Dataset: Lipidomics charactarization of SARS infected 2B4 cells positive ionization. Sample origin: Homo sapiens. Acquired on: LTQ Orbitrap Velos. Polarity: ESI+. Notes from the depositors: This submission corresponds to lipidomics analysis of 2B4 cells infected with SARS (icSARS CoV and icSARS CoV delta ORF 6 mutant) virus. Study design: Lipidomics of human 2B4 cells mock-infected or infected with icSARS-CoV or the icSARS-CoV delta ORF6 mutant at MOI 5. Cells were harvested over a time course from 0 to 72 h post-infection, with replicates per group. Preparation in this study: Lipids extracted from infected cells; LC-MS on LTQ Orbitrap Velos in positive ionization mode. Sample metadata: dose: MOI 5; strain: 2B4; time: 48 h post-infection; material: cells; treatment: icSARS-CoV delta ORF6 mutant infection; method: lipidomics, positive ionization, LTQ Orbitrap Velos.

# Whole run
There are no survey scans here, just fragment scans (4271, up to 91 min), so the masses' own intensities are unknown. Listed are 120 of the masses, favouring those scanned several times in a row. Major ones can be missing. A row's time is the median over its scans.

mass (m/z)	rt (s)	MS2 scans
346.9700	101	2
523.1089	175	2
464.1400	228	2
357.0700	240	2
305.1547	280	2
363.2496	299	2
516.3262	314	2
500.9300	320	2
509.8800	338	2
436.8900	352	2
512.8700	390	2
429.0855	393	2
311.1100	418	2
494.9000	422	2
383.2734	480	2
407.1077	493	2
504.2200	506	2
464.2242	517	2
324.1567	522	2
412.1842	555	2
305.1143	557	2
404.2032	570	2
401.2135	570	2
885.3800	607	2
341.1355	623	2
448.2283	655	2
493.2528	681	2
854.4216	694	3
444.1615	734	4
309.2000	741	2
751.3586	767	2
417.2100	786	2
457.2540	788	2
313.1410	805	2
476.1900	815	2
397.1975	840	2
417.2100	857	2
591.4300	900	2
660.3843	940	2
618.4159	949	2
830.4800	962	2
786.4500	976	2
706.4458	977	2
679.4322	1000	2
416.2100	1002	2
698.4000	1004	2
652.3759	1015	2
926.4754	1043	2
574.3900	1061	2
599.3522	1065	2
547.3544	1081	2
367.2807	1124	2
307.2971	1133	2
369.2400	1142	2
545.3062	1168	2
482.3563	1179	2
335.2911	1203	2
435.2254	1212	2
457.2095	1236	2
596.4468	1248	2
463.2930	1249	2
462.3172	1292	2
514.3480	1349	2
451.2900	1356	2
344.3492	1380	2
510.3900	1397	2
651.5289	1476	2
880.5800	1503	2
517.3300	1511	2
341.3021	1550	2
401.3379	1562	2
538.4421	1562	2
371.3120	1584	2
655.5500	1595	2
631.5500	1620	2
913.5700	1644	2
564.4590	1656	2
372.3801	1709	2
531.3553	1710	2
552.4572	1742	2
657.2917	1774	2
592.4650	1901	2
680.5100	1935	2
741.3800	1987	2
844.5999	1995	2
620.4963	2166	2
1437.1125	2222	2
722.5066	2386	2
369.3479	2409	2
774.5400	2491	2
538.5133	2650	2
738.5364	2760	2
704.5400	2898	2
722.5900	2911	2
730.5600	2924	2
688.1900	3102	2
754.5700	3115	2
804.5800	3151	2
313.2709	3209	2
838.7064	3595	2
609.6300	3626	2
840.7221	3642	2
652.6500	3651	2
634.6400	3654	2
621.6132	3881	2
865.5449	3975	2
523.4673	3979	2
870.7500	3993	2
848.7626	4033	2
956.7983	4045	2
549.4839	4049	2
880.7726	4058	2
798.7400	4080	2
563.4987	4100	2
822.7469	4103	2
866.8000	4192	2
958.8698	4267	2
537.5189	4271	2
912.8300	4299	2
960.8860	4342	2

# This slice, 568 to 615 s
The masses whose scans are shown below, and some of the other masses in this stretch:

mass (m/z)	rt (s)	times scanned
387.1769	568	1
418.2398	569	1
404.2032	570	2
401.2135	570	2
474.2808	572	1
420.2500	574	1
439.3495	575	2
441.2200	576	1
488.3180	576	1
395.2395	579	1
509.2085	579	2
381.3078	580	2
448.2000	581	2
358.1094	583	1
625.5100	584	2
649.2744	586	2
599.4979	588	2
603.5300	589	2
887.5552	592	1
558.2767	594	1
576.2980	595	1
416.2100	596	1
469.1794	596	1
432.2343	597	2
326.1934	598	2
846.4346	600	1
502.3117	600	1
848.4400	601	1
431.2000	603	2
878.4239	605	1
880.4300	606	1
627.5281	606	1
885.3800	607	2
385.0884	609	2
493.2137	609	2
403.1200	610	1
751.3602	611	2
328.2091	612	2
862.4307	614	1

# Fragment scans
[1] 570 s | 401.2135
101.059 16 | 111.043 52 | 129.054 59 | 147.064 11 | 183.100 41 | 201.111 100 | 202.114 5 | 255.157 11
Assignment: The ion is C20H33O8+. Likely class: Carboxylic acids and derivatives.
Fragment ions: m/z 101.059 C5H9O2+ | m/z 111.043 C6H7O2+ | m/z 129.054 C6H9O3+ | m/z 147.064 C6H11O4+ | m/z 183.100 C10H15O3+ | m/z 201.111 C10H17O4+ | m/z 255.157 C14H23O4+

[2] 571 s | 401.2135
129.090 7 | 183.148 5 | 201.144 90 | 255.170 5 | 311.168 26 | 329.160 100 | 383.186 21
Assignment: The ion is C20H33O8+. A better scan would help confirm this.

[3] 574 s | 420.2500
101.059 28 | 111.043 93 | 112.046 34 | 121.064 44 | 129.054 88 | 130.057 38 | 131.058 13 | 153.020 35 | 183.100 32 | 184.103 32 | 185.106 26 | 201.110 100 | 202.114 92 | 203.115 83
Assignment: By mass alone: 129.054 C6H9O3+, 121.064 C8H9O+, 111.043 C6H7O2+, 101.059 C5H9O2+. No confident formula. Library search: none.

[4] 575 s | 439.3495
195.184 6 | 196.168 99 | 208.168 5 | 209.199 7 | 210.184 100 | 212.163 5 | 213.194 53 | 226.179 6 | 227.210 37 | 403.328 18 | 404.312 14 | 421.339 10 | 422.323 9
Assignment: The ion is C25H47N2O4+.
Fragment ions: m/z 195.184 C12H23N2+ | m/z 196.168 C12H22NO+ | m/z 208.168 C13H22NO+ | m/z 209.199 C13H25N2+ | m/z 210.184 C13H24NO+ | m/z 212.163 C12H22NO2+ | m/z 213.194 C12H25N2O+ | m/z 226.179 C13H24NO2+ | m/z 227.210 C13H27N2O+ | m/z 403.328 C25H43N2O2+ | m/z 404.312 C25H42NO3+ | m/z 421.339 C25H45N2O3+ | m/z 422.323 C25H44NO4+

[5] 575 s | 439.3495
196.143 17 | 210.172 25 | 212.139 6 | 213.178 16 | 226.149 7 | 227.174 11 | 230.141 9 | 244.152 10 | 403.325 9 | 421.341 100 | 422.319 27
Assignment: Best ion formula, uncertain: C25H47N2O4+.

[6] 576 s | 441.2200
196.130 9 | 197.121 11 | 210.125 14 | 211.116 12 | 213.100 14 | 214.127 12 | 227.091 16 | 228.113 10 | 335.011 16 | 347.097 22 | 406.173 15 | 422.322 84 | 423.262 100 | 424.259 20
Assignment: Best ion formula, uncertain: C24H34NaO6+. A better scan would help confirm this. Much of the strong signal is not assigned to this ion.

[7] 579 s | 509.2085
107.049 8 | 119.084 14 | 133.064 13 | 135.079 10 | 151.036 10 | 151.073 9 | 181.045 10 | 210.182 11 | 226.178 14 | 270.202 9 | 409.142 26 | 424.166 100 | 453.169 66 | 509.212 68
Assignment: By mass alone: 119.084 C9H11+, 107.049 C7H7O+. No confident formula. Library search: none.

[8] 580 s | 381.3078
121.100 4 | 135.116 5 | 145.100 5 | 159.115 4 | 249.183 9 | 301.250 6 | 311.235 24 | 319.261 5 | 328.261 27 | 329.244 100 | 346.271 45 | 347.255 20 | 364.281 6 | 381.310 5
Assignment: Neutral losses: H2O + NH3 to 346.271. Formula candidates: C22H41N2O3+ 0.69. The first would be C22H40N2O3 as [M+H]+. Assuming C22H41N2O3+: fragment formulas: 364.281 C22H38NO3+, 346.271 C22H36NO2+, 328.261 C22H34NO+, 319.261 C21H35O2+, 301.250 C21H33O+, 249.183 C16H25O2+, 159.115 C12H15+, 145.100 C11H13+, 135.116 C10H15+, 121.100 C9H13+. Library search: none.

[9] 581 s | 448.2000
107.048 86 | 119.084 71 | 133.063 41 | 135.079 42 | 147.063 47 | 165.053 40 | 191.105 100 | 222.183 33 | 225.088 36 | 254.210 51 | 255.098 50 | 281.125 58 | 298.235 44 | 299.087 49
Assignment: By mass alone: 135.079 C9H11O+, 119.084 C9H11+, 107.048 C7H7O+. No confident formula. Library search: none.

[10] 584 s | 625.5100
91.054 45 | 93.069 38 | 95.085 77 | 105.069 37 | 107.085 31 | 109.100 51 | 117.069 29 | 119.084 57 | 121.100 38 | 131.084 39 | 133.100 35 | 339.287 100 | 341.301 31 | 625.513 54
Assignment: Formula candidates: C36H69N2O6+ 0.55. Assuming C36H69N2O6+: assigned product ions: 339.287 C21H39O3+, 133.100 C10H13+, 131.084 C10H11+, 121.100 C9H13+, 119.084 C9H11+, 117.069 C9H9+, 109.100 C8H13+, 107.085 C8H11+, 105.069 C8H9+, 95.085 C7H11+, 93.069 C7H9+, 91.054 C7H7+. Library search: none.

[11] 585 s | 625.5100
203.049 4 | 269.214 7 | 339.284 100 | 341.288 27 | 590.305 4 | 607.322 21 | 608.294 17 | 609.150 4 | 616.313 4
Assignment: Best ion formula, uncertain: C39H70NaO4+. Another ion of the same compound would help confirm this.
Fragment ions: m/z 339.284 C19H40NaO3+

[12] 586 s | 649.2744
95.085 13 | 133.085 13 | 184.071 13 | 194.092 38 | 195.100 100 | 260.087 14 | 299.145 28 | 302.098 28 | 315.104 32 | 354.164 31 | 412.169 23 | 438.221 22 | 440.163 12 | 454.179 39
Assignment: By mass alone: 133.085 C6H13O3+, 95.085 C7H11+. No confident formula. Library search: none.

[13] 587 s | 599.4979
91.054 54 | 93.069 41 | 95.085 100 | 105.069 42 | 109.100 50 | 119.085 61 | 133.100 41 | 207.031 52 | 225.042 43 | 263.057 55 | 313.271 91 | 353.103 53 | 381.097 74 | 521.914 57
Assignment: Likely formula C39H68O5 ([M+H-H2O]+, ion C39H67O4+).
Fragment ions: m/z 91.054 C7H7+ | m/z 93.069 C7H9+ | m/z 95.085 C7H11+ | m/z 105.069 C8H9+ | m/z 109.100 C8H13+ | m/z 119.085 C9H11+ | m/z 133.100 C10H13+ | m/z 313.271 C19H37O3+

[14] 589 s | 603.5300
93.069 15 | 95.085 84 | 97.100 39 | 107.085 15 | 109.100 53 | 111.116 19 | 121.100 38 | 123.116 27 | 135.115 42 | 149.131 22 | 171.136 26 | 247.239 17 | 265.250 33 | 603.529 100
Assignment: Likely formula C39H72O5 ([M+H-H2O]+, ion C39H71O4+). Likely class: Glycerolipids.
Fragment ions: m/z 93.069 C7H9+ | m/z 95.085 C7H11+ | m/z 97.100 C7H13+ | m/z 107.085 C8H11+ | m/z 109.100 C8H13+ | m/z 111.116 C8H15+ | m/z 121.100 C9H13+ | m/z 123.116 C9H15+ | m/z 135.115 C10H15+ | m/z 149.131 C11H17+ | m/z 171.136 C10H19O2+ | m/z 247.239 C18H31+ | m/z 265.250 C18H33O+ | m/z 603.529 C39H71O4+ (precursor)

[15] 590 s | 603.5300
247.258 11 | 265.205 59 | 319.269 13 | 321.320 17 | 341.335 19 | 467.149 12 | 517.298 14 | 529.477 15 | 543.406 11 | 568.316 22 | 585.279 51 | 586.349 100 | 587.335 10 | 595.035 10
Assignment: Best ion formula, uncertain: C39H71O4+. Much of the strong signal is not assigned to this ion.

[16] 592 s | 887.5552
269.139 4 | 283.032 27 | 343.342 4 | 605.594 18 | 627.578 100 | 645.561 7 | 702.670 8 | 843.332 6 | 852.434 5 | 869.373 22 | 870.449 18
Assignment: Tentatively the lipid PI 38:4 (C47H83O13P, [M+H]+). A better scan would help confirm this.
Fragment ions: m/z 627.578 C39H80O3P+ | m/z 645.561 C38H77O7+

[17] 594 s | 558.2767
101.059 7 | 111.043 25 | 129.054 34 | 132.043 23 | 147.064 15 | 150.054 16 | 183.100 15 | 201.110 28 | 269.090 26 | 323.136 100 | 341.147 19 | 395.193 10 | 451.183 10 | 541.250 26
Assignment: Likely formula C29H36N2O8 ([M+NH4]+, ion C29H40N3O8+).
Fragment ions: m/z 101.059 C5H9O2+ | m/z 111.043 C6H7O2+ | m/z 129.054 C6H9O3+ | m/z 132.043 C8H6NO+ | m/z 147.064 C6H11O4+ | m/z 150.054 C8H8NO2+ | m/z 183.100 C10H15O3+ | m/z 201.110 C10H17O4+ | m/z 269.090 C15H13N2O3+ | m/z 323.136 C19H19N2O3+ | m/z 341.147 C19H21N2O4+ | m/z 395.193 C23H27N2O4+ | m/z 541.250 C29H37N2O8+

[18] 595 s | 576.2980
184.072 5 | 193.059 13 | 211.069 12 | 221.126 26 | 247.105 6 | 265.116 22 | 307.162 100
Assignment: No confident formula. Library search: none.

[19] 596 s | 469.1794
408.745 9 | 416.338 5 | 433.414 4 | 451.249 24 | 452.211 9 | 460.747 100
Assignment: Best ion formula, uncertain: C24H30NaO8+. A better scan would help confirm this. Much of the strong signal is not assigned to this ion.

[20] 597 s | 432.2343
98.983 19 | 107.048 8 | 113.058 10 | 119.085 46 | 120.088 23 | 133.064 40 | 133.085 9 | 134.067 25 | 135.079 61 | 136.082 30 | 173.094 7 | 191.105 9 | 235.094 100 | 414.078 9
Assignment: Best ion formula, uncertain: C24H34NO6+.
Fragment ions: m/z 107.048 C7H7O+ | m/z 113.058 C6H9O2+ | m/z 119.085 C9H11+ | m/z 133.064 C9H9O+ | m/z 135.079 C9H11O+ | m/z 173.094 C12H13O+ | m/z 191.105 C12H15O2+ | m/z 235.094 C13H15O4+

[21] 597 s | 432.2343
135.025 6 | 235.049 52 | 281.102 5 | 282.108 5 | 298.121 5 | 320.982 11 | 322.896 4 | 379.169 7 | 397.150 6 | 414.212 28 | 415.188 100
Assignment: Best ion formula, uncertain: C24H34NO6+. A better scan would help confirm this. Much of the strong signal is not assigned to this ion.

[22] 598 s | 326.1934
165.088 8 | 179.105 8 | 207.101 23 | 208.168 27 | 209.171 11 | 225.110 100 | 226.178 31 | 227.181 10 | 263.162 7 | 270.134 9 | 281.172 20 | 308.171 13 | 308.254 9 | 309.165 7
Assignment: Best ion formula, uncertain: C17H28NO5+.
Fragment ions: m/z 179.105 C11H15O2+ | m/z 207.101 C12H15O3+ | m/z 208.168 C13H22NO+ | m/z 225.110 C12H17O4+ | m/z 226.178 C13H24NO2+ | m/z 263.162 C16H23O3+ | m/z 281.172 C16H25O4+

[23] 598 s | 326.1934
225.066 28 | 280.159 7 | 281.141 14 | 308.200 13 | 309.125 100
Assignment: The ion is C17H28NO5+. A better scan would help confirm this. Much of the strong signal is not assigned to this ion.

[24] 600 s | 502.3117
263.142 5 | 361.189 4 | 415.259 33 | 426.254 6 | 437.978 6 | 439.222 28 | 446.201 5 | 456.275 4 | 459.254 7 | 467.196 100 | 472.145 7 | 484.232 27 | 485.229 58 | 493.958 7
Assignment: The ion is C29H44NO6+. A better scan would help confirm this. Much of the strong signal is not assigned to this ion.

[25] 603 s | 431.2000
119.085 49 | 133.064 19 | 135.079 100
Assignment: By mass alone: 135.079 C9H11O+, 119.085 C9H11+. Formula candidates: C22H32NaO7+ 0.47; C17H36O10P+ 0.28. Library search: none.

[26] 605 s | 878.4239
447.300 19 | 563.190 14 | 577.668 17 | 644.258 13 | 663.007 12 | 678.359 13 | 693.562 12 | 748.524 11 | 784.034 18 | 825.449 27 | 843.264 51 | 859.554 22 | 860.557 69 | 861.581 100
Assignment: Best ion formula, uncertain: C48H64NO14+. Another ion of the same compound would help confirm this. Much of the strong signal is not assigned to this ion.

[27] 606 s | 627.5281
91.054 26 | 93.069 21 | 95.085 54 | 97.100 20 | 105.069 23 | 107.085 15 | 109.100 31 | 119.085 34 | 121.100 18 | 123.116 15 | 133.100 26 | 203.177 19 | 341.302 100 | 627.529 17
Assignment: Likely formula C41H72O5 ([M+H-H2O]+, ion C41H71O4+). Likely class: Glycerolipids.
Fragment ions: m/z 91.054 C7H7+ | m/z 93.069 C7H9+ | m/z 95.085 C7H11+ | m/z 97.100 C7H13+ | m/z 105.069 C8H9+ | m/z 107.085 C8H11+ | m/z 109.100 C8H13+ | m/z 119.085 C9H11+ | m/z 121.100 C9H13+ | m/z 123.116 C9H15+ | m/z 133.100 C10H13+ | m/z 203.177 C15H23+ | m/z 341.302 C21H41O3+ | m/z 627.529 C41H71O4+ (precursor)

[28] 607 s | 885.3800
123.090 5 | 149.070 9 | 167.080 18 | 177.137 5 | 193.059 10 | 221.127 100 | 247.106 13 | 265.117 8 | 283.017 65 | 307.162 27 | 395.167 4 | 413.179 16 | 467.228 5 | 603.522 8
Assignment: By mass alone: 167.080 C8H11N2O2+, 123.090 C7H11N2+. No confident formula. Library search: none.

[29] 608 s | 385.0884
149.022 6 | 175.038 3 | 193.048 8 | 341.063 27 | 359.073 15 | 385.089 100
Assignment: [M+H]+ of C20H16O8; a weak lead is O=C1OCCOC(=O)c2ccc(cc2)C(=O)OCCOC(=O)c2ccc1cc2 or something close to it.
Fragment ions: m/z 149.022 C8H5O3+ | m/z 175.038 C10H7O3+ | m/z 193.048 C10H9O4+ | m/z 341.063 C18H13O7+ | m/z 359.073 C18H15O8+ | m/z 385.089 C20H17O8+ (precursor)
Candidates for C20H16O8 [M+H]+, with the chance of each: O=C1OCCOC(=O)c2ccc(cc2)C(=O)OCCOC(=O)c2ccc1cc2: 0.40 | O=C1OCCOC(=O)c2cccc(c2)C(=O)OCCOC(=O)c2cccc1c2: 0.05 | something else: 0.55

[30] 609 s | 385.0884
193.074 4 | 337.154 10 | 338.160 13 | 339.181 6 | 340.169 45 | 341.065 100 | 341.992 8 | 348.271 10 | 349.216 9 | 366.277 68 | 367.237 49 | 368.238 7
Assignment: Best ion formula, uncertain: C20H17O8+. A better scan would help confirm this.

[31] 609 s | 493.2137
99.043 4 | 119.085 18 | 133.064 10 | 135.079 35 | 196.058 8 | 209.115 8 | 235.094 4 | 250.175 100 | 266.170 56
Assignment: Formula candidates: C24H33N2O9+ 0.59. Assuming C24H33N2O9+: fragments: 235.094 C13H15O4+, 209.115 C12H17O3+, 196.058 C9H10NO4+, 135.079 C9H11O+, 133.064 C9H9O+, 119.085 C9H11+, 99.043 C5H7O2+. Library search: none.

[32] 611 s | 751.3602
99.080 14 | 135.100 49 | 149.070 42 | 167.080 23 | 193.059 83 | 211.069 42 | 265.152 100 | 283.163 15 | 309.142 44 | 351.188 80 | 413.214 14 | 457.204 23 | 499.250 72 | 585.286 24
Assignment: By mass alone: 167.080 C8H11N2O2+, 135.100 C6H15O3+, 99.080 C6H11O+. No confident formula. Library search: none.

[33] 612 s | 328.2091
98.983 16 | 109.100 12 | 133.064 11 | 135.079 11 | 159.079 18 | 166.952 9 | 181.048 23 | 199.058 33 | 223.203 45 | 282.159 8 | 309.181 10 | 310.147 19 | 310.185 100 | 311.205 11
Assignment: The ion is C17H30NO5+. A better scan would help confirm this.

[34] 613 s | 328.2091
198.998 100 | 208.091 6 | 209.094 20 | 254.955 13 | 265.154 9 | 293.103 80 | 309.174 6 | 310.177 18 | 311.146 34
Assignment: Best ion formula, uncertain: C17H30NO5+. Much of the strong signal is not assigned to this ion.

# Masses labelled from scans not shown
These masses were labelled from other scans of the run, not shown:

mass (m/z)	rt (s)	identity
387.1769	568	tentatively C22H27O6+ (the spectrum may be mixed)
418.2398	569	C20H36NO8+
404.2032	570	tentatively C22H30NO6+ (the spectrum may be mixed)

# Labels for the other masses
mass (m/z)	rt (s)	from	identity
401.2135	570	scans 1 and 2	C20H33O8+
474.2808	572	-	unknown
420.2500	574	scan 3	unknown
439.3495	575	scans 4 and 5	C25H47N2O4+
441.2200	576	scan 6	tentatively C24H34NaO6+ (the spectrum may be mixed)
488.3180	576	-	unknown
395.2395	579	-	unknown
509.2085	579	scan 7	unknown
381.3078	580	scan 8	unknown
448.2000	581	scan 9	unknown
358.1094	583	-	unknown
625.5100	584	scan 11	tentatively C39H70NaO4+
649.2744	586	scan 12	unknown
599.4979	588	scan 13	probably C39H68O5 [M+H-H2O]+
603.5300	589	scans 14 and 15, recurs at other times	probably C39H72O5 [M+H-H2O]+ (perhaps background, or a peak's tail)
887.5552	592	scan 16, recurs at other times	tentatively PI 38:4, C47H83O13P [M+H]+ (perhaps background, or a peak's tail)
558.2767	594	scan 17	probably C29H36N2O8 [M+NH4]+
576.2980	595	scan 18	unknown
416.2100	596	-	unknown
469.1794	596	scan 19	tentatively C24H30NaO8+ (the spectrum may be mixed)
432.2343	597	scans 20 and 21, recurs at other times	tentatively C24H34NO6+ (perhaps background, or a peak's tail)
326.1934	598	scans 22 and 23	tentatively C17H28NO5+
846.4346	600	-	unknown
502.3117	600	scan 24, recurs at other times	probably C29H44NO6+ (the spectrum may be mixed) (perhaps background, or a peak's tail)
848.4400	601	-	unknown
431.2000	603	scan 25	unknown
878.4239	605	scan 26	tentatively C48H64NO14+ (the spectrum may be mixed)
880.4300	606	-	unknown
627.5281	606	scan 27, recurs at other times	probably C41H72O5 [M+H-H2O]+ (perhaps background, or a peak's tail)
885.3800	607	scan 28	unknown
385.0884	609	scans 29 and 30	tentatively O=C1OCCOC(=O)c2ccc(cc2)C(=O)OCCOC(=O)c2ccc1cc2 or an isomer, C20H16O8 [M+H]+, usually a lab contaminant
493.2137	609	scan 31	unknown
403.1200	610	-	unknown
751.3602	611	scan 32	unknown
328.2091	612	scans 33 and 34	probably C17H30NO5+
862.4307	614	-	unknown